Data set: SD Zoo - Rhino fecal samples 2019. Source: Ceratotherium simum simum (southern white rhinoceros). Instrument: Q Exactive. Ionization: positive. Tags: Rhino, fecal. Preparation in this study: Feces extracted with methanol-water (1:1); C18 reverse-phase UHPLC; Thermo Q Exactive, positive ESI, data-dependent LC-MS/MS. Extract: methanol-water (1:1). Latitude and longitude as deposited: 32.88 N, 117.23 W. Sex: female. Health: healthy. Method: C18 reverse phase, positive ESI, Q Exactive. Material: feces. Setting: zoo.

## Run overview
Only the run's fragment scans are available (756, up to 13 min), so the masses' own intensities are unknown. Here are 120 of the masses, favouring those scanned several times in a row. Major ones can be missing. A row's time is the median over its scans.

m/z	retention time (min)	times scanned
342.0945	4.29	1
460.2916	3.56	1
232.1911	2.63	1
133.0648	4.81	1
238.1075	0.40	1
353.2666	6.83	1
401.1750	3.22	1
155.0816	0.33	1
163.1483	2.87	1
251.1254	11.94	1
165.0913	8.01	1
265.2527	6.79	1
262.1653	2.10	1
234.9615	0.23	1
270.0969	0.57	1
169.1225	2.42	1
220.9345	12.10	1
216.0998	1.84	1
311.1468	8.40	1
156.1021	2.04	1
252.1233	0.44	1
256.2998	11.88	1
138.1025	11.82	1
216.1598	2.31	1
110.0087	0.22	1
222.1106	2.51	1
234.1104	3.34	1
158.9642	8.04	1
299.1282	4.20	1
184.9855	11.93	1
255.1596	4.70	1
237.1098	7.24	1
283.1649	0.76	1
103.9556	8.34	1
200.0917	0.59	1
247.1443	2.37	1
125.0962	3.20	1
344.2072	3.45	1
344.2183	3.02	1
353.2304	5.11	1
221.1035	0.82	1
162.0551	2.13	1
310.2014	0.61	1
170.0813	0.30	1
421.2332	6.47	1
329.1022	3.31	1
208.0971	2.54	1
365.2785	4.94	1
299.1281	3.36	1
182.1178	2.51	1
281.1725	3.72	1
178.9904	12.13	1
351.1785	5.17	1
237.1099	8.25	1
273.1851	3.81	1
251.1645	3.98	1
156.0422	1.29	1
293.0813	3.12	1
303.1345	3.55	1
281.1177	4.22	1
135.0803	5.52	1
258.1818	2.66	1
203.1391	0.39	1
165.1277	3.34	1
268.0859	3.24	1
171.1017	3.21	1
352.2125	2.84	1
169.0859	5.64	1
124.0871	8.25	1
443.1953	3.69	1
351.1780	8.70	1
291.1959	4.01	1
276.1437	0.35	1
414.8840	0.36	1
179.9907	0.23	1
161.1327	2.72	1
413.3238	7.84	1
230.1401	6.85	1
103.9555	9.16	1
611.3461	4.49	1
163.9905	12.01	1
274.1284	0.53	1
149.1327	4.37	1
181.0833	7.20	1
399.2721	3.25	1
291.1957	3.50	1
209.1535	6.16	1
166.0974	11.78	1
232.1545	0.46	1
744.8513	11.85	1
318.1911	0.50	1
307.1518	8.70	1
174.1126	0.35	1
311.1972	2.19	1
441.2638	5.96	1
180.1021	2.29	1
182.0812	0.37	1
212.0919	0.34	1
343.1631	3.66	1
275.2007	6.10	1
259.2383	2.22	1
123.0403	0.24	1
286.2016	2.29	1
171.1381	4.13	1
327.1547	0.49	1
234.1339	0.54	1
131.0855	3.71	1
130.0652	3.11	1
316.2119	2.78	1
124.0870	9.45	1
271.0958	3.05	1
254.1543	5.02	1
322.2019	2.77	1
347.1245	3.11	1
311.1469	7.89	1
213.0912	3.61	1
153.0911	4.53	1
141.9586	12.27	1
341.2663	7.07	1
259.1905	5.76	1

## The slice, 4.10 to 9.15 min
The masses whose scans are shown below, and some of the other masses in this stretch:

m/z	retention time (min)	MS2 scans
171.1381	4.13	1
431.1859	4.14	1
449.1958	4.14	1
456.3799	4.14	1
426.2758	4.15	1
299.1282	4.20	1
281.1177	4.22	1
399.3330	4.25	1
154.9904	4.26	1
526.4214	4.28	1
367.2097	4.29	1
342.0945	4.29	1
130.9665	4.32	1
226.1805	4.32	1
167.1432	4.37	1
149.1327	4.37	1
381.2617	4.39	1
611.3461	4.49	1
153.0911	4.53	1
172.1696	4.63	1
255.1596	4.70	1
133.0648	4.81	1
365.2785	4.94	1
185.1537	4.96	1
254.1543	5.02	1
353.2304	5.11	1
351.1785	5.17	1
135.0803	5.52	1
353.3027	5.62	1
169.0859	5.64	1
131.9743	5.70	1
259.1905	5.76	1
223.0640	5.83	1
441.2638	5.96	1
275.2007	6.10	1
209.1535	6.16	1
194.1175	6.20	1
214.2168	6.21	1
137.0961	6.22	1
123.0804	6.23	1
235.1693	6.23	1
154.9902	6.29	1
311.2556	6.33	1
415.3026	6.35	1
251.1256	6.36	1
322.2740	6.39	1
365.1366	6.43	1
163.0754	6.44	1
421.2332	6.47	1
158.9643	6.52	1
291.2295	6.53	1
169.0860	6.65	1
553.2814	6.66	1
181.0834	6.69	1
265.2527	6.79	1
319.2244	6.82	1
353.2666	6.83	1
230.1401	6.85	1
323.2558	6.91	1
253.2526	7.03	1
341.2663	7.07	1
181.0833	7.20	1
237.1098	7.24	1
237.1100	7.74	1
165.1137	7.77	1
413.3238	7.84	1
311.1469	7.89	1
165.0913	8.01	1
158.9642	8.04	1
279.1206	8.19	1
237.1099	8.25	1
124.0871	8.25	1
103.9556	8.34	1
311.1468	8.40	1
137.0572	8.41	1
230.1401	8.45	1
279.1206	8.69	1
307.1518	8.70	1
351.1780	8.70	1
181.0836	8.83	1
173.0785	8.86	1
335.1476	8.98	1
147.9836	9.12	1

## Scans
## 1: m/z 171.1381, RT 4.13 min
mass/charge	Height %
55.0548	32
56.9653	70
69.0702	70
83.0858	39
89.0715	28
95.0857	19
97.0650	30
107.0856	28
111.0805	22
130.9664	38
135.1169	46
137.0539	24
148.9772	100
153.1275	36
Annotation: Likely formula C10H18O2 ([M+H]+, ion C10H19O2+). Estimated probability 0.94.
Assigned peaks:
153.1275 C10H17O+ loss of H2O
135.1169 C10H15+ loss of 2 H2O
111.0805 C7H11O+ loss of C3H8O
107.0856 C8H11+
97.0650 C6H9O+ loss of C4H10O
95.0857 C7H11+ loss of C3H8O2
83.0858 C6H11+ loss of C4H8O2
69.0702 C5H9+
55.0548 C4H7+

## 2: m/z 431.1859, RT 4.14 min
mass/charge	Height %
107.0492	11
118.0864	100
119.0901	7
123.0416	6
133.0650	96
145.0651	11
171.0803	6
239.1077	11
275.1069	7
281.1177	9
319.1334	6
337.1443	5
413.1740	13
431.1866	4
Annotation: Ion formula C27H27O5+; adduct and structure open. This scan alone may not settle the call. Estimated probability 0.91.
Assigned peaks:
431.1866 C27H27O5+ (precursor)
413.1740 C27H25O4+ loss of H2O
337.1443 C21H21O4+ loss of C6H6O
319.1334 C21H19O3+
281.1177 C18H17O3+
275.1069 C19H15O2+
239.1077 C16H15O2+
171.0803 C12H11O+
145.0651 C10H9O+
133.0650 C9H9O+
107.0492 C7H7O+

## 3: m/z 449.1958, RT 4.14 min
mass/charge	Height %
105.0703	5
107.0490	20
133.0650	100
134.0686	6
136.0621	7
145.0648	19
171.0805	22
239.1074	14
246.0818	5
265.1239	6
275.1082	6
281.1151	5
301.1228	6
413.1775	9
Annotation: Likely formula C27H28O6 ([M+H]+, ion C27H29O6+). Estimated probability 0.88.
Assigned peaks:
301.1228 C21H17O2+
239.1074 C16H15O2+
171.0805 C12H11O+
145.0648 C10H9O+
133.0650 C9H9O+
107.0490 C7H7O+
105.0703 C8H9+

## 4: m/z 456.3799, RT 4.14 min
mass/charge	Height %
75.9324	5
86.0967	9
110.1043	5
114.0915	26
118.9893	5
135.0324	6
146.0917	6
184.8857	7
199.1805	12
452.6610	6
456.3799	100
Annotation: Likely formula C25H49N3O4 ([M+H]+, ion C25H50N3O4+). This scan alone may not settle the call. Estimated probability 0.72.
Structure candidates for C25H49N3O4 [M+H]+, most likely first:
CC(=O)NCCCCNCCCCCNC(=O)CCCCCCCCCCCCC(=O)O (in silico) 0.15
something else 0.85
Assigned peaks:
456.3799 C25H50N3O4+ (precursor)
199.1805 C11H23N2O+
146.0917 C5H12N3O2+
135.0324 C7H5NO2+•
114.0915 C6H12NO+
86.0967 C5H12N+

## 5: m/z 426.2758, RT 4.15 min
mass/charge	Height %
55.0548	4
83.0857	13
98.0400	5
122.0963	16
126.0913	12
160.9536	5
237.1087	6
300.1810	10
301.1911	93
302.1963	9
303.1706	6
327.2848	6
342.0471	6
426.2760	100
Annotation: Ion formula probably C25H36N3O3+. Estimated probability 0.69.
Assigned peaks:
426.2760 C25H36N3O3+ (precursor)
303.1706 C17H23N2O3+
301.1911 C18H25N2O2+
126.0913 C7H12NO+
122.0963 C8H12N+
83.0857 C6H11+
55.0548 C4H7+

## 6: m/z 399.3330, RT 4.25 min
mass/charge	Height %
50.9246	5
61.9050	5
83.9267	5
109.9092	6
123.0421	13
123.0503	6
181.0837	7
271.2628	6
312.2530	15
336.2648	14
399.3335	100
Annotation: Likely formula C21H42N4O3 ([M+H]+, ion C21H43N4O3+). This scan alone may not settle the call. Estimated probability 0.83.
Assigned peaks:
399.3335 C21H43N4O3+ (precursor)
336.2648 C19H34N3O2+
312.2530 C18H34NO3+ loss of C3H9N3
271.2628 C17H35O2+
123.0421 C5H5N3O+•

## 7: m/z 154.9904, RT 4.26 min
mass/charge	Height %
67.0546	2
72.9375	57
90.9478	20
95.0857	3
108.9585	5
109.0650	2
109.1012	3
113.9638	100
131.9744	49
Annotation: Reads as inorganic or metal-containing ion. Estimated probability 0.80.

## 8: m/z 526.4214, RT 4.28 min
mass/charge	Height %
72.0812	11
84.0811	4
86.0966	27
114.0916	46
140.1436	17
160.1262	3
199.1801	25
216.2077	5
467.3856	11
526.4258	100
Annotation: Formula candidates: C29H56N3O5+, score 0.77. If right, neutral C29H55N3O5, [M+H]+. Under C29H56N3O5+: fragment formulas: 467.3856 C27H51N2O4+, 216.2077 C11H26N3O+, 199.1801 C11H23N2O+, 140.1436 C9H18N+, 114.0916 C6H12NO+, 86.0966 C5H12N+, 84.0811 C5H10N+, 72.0812 C4H10N+.

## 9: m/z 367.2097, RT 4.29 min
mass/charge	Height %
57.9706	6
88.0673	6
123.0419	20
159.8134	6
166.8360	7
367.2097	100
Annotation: Ion formula probably C18H32NaO6+.

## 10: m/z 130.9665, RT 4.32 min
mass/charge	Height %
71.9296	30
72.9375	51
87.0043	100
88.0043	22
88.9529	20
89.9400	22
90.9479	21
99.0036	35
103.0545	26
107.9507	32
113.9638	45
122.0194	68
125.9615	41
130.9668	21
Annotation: Reads as iron adduct ion (FeC2H5NO2+). Estimated probability 0.97.

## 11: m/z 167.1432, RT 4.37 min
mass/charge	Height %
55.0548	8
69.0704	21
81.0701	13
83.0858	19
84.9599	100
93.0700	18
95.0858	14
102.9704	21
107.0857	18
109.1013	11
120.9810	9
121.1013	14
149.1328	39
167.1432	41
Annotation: Ion formula C11H19O+; adduct and structure open. Estimated probability 1.00.
Assigned peaks:
167.1432 C11H19O+ (precursor)
149.1328 C11H17+ loss of H2O
121.1013 C9H13+ loss of C2H6O
109.1013 C8H13+ loss of C3H6O
107.0857 C8H11+ loss of C3H8O
95.0858 C7H11+ loss of C4H8O
93.0700 C7H9+ loss of C4H10O
83.0858 C6H11+ loss of C5H8O
81.0701 C6H9+ loss of C5H10O
69.0704 C5H9+ loss of C6H10O
55.0548 C4H7+

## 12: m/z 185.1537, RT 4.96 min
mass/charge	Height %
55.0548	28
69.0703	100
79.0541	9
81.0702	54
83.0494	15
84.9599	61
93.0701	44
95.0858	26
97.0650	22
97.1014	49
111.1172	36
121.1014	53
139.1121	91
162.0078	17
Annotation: Ion formula C11H21O2+; adduct and structure open. Estimated probability 1.00.
Assigned peaks:
139.1121 C9H15O+ loss of C2H6O
121.1014 C9H13+
111.1172 C8H15+ loss of C3H6O2
97.1014 C7H13+ loss of C4H8O2
97.0650 C6H9O+ loss of C5H12O
95.0858 C7H11+ loss of C4H10O2
93.0701 C7H9+
83.0494 C5H7O+
81.0702 C6H9+
79.0541 C6H7+
69.0703 C5H9+
55.0548 C4H7+

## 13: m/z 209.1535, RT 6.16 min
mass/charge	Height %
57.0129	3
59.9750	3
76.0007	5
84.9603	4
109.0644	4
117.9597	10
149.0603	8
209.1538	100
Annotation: Ion formula probably C13H21O2+. This scan alone may not settle the call.

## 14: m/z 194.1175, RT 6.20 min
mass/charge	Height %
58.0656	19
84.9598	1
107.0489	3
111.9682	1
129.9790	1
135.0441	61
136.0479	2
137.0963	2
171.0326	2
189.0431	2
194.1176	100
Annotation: [M]+ of C11H16NO2; best candidate, uncertain: (4-carboxyphenyl)methyl-trimethylazanium, C[N+](C)(C)Cc1ccc(C(=O)O)cc1. Estimated probability 0.58.
Structure candidates for C11H16NO2 [M]+, most likely first:
(4-carboxyphenyl)methyl-trimethylazanium, C[N+](C)(C)Cc1ccc(C(=O)O)cc1 0.58
(3-carboxyphenyl)methyl-trimethylazanium, C[N+](C)(C)Cc1cccc(C(=O)O)c1 0.06
something else 0.36
Assigned peaks:
194.1176 C11H16NO2+ (precursor)
135.0441 C8H7O2+ loss of C3H9N
107.0489 C7H7O+ loss of C4H9NO
58.0656 C3H8N+

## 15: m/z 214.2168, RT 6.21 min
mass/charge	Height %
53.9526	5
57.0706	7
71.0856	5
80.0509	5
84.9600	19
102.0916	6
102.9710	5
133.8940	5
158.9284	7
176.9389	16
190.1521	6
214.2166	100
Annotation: Ion formula probably C13H28NO+. This spectrum alone may not be enough to confirm it.

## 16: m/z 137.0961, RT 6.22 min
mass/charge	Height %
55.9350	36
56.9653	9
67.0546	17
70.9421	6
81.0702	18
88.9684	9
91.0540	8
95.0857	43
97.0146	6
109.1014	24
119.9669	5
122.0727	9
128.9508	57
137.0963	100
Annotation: Ion formula C9H13O+; adduct and structure open.

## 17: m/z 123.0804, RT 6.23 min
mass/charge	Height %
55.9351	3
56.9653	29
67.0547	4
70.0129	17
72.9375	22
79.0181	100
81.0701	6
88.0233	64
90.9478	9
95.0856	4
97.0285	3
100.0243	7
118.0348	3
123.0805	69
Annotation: Likely formula C8H10O ([M+H]+, ion C8H11O+).

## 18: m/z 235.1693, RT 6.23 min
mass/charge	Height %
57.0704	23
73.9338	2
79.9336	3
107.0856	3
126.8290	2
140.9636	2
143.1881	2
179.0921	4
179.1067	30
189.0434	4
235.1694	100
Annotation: [M+H]+ of C15H22O2, probably 3,5-Ditert-butyl-4-hydroxybenzaldehyde, CC(C)(C)c1cc(C=O)cc(C(C)(C)C)c1O. Estimated probability 0.85.
Structure candidates for C15H22O2 [M+H]+, most likely first:
3,5-Ditert-butyl-4-hydroxybenzaldehyde, CC(C)(C)c1cc(C=O)cc(C(C)(C)C)c1O 0.85
3,5-Di-tert-butylsalicylaldehyde, CC(C)(C)c1cc(C=O)c(O)c(C(C)(C)C)c1 0.06
something else 0.09
Assigned peaks:
235.1694 C15H23O2+ (precursor)
179.1067 C11H15O2+ (*c1cc(C=O)cc(C(C)(C)C)c1O)
107.0856 C8H11+
57.0704 C4H9+ (*C(C)(C)C)

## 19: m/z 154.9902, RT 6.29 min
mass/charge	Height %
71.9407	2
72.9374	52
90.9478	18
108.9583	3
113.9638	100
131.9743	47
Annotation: Reads as inorganic or metal-containing ion. Estimated probability 0.80.

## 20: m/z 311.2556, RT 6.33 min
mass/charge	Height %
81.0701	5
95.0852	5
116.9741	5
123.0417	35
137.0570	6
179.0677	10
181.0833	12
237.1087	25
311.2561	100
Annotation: Fragments with one fitting formula: 95.0852 C7H11+, 81.0701 C6H9+.

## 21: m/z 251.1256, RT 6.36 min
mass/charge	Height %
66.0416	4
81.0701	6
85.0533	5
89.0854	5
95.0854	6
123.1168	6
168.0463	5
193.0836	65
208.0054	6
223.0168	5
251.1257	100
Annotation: Ion formula probably C12H20NaO4+. Estimated probability 0.89.
Assigned peaks:
251.1257 C12H20NaO4+ (precursor)
193.0836 C9H14NaO3+ loss of C3H6O
123.1168 C9H15+
95.0854 C7H11+
81.0701 C6H9+

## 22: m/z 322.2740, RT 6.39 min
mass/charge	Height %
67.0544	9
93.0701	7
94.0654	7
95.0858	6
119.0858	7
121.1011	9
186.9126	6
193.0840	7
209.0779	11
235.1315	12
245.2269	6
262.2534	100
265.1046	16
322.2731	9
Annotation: A weak lead: Cer 20:2;O2, C20H37NO3, [M+H-H2O]+. Estimated probability 0.51.
Assigned peaks:
322.2731 C20H36NO2+ (precursor)
262.2534 C18H32N+ loss of C2H4O2
245.2269 C18H29+ loss of C2H7NO2
121.1011 C9H13+
119.0858 C9H11+
95.0858 C7H11+
94.0654 C6H8N+
93.0701 C7H9+
67.0544 C5H7+

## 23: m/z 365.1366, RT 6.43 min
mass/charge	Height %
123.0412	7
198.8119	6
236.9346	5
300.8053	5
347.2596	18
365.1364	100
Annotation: Ion formula probably C20H22NaO5+. This scan alone may not settle the call.

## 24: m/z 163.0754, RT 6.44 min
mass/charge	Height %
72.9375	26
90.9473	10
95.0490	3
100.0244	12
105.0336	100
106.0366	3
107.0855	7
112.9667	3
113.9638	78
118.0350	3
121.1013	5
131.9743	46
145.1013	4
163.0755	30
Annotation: Ion formula C10H11O2+; adduct and structure open. Much of the strong signal is not assigned to this ion.

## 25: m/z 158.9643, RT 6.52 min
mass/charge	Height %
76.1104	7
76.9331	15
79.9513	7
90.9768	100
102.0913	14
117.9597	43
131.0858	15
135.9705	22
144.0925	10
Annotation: Reads as salt cluster ion. Estimated probability 0.80.

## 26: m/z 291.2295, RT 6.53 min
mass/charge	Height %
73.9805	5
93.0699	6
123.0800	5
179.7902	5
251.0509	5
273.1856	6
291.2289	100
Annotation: Ion formula C17H32NaO2+; adduct and structure open. Another ion of the same compound would help confirm this.

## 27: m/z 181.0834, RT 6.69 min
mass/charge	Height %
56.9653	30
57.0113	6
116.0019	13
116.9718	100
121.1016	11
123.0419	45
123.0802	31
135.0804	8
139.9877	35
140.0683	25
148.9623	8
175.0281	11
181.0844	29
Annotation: Ion formula probably C8H14NaO3+. This spectrum alone may not be enough to confirm it. Much of the strong signal is not assigned to this ion.

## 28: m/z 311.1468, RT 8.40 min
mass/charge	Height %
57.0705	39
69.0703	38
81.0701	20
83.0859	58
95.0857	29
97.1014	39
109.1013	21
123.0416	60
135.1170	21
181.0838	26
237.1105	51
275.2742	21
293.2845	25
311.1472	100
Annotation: Likely formula C14H24O6 ([M+Na]+, ion C14H24NaO6+). Estimated probability 0.94.
Assigned peaks:
311.1472 C14H24NaO6+ (precursor)
237.1105 C11H18NaO4+ loss of C3H6O2
181.0838 C8H14NaO3+
135.1170 C10H15+
123.0416 C5H8NaO2+
109.1013 C8H13+
97.1014 C7H13+
95.0857 C7H11+
83.0859 C6H11+
81.0701 C6H9+
69.0703 C5H9+
57.0705 C4H9+

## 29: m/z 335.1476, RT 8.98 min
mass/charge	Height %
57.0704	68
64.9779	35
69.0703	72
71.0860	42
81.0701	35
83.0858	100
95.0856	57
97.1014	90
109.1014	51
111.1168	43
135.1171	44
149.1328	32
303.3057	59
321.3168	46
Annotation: Fragments with one fitting formula: 149.1328 C11H17+, 135.1171 C10H15+, 111.1168 C8H15+, 109.1014 C8H13+, 97.1014 C7H13+, 95.0856 C7H11+, 83.0858 C6H11+, 81.0701 C6H9+, 71.0860 C5H11+, 69.0703 C5H9+, 57.0704 C4H9+.

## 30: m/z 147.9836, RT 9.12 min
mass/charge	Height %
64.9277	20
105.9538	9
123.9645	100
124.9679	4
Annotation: Reads as inorganic or metal-containing ion. Estimated probability 0.80.

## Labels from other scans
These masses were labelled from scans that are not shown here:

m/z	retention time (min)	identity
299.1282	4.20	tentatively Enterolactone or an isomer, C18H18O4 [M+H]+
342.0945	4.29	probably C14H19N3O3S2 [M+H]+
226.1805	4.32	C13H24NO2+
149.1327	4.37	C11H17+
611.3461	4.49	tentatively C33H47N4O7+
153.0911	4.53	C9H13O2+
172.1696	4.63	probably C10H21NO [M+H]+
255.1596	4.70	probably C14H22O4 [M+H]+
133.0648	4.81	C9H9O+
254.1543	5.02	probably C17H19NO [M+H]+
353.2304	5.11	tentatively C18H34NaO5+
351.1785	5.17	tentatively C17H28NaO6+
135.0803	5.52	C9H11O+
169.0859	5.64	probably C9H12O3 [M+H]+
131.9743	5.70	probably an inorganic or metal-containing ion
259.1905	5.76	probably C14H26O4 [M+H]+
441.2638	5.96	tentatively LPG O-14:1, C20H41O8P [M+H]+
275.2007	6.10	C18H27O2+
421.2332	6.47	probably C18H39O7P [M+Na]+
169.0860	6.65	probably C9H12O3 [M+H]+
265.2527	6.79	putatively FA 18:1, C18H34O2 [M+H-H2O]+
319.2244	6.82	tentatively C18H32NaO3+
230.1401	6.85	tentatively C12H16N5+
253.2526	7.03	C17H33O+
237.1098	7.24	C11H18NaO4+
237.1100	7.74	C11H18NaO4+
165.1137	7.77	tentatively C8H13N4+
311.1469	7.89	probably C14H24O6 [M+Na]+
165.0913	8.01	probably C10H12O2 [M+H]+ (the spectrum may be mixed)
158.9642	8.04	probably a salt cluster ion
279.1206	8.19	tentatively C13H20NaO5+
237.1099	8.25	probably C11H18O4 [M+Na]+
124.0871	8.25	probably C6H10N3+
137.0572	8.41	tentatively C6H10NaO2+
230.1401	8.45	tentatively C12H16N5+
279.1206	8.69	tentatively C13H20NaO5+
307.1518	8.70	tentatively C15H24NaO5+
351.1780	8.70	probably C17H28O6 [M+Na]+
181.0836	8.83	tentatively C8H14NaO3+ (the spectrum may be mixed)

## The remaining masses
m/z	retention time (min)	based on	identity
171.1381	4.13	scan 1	probably C10H18O2 [M+H]+
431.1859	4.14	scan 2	probably C27H27O5+
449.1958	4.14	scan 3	probably C27H28O6 [M+H]+
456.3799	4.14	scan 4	probably C25H49N3O4 [M+H]+
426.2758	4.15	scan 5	tentatively C25H36N3O3+
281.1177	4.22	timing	probably [M+H-H2O]+ of the molecule that gives 299.1282 (tentatively Enterolactone or an isomer)
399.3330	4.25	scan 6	probably C21H42N4O3 [M+H]+
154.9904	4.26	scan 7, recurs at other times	probably an inorganic or metal-containing ion (perhaps background, or a peak's tail)
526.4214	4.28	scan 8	unlabelled
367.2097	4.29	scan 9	tentatively C18H32NaO6+
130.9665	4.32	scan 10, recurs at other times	probably an iron adduct ion (perhaps background, or a peak's tail)
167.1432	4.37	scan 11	C11H19O+
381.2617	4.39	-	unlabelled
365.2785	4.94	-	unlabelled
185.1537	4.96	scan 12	C11H21O2+
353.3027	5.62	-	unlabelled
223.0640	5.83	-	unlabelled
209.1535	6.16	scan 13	tentatively C13H21O2+
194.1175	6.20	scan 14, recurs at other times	tentatively (4-carboxyphenyl)methyl-trimethylazanium, C11H16NO2 [M]+, usually a lab contaminant (perhaps background, or a peak's tail)
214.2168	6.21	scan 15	tentatively C13H28NO+
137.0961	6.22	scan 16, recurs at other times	probably C9H13O+ (perhaps background, or a peak's tail)
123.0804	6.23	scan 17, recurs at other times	probably C8H10O [M+H]+ (perhaps background, or a peak's tail)
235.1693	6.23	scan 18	likely 3,5-Ditert-butyl-4-hydroxybenzaldehyde, C15H22O2 [M+H]+, usually a lab contaminant
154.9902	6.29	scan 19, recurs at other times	probably an inorganic or metal-containing ion (perhaps background, or a peak's tail)
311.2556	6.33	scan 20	unlabelled
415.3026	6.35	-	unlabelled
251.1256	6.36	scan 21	tentatively C12H20NaO4+
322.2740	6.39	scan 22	tentatively Cer 20:2;O2, C20H37NO3 [M+H-H2O]+
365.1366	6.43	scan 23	tentatively C20H22NaO5+
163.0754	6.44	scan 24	probably C10H11O2+ (the spectrum may be mixed)
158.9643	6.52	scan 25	probably a salt cluster ion
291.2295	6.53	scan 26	probably C17H32NaO2+
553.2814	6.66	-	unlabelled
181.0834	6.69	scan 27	tentatively C8H14NaO3+ (the spectrum may be mixed)
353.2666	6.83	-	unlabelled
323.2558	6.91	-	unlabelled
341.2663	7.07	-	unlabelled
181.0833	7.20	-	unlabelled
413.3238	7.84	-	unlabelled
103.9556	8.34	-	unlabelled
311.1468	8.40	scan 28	probably C14H24O6 [M+Na]+
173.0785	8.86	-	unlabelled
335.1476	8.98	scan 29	unlabelled
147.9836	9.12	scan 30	probably an inorganic or metal-containing ion

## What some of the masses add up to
- At 4.20 min, 2 masses probably come from one molecule, tentatively Enterolactone or an isomer (C18H18O4): 299.1282 [M+H]+ and 281.1177 [M+H-H2O]+.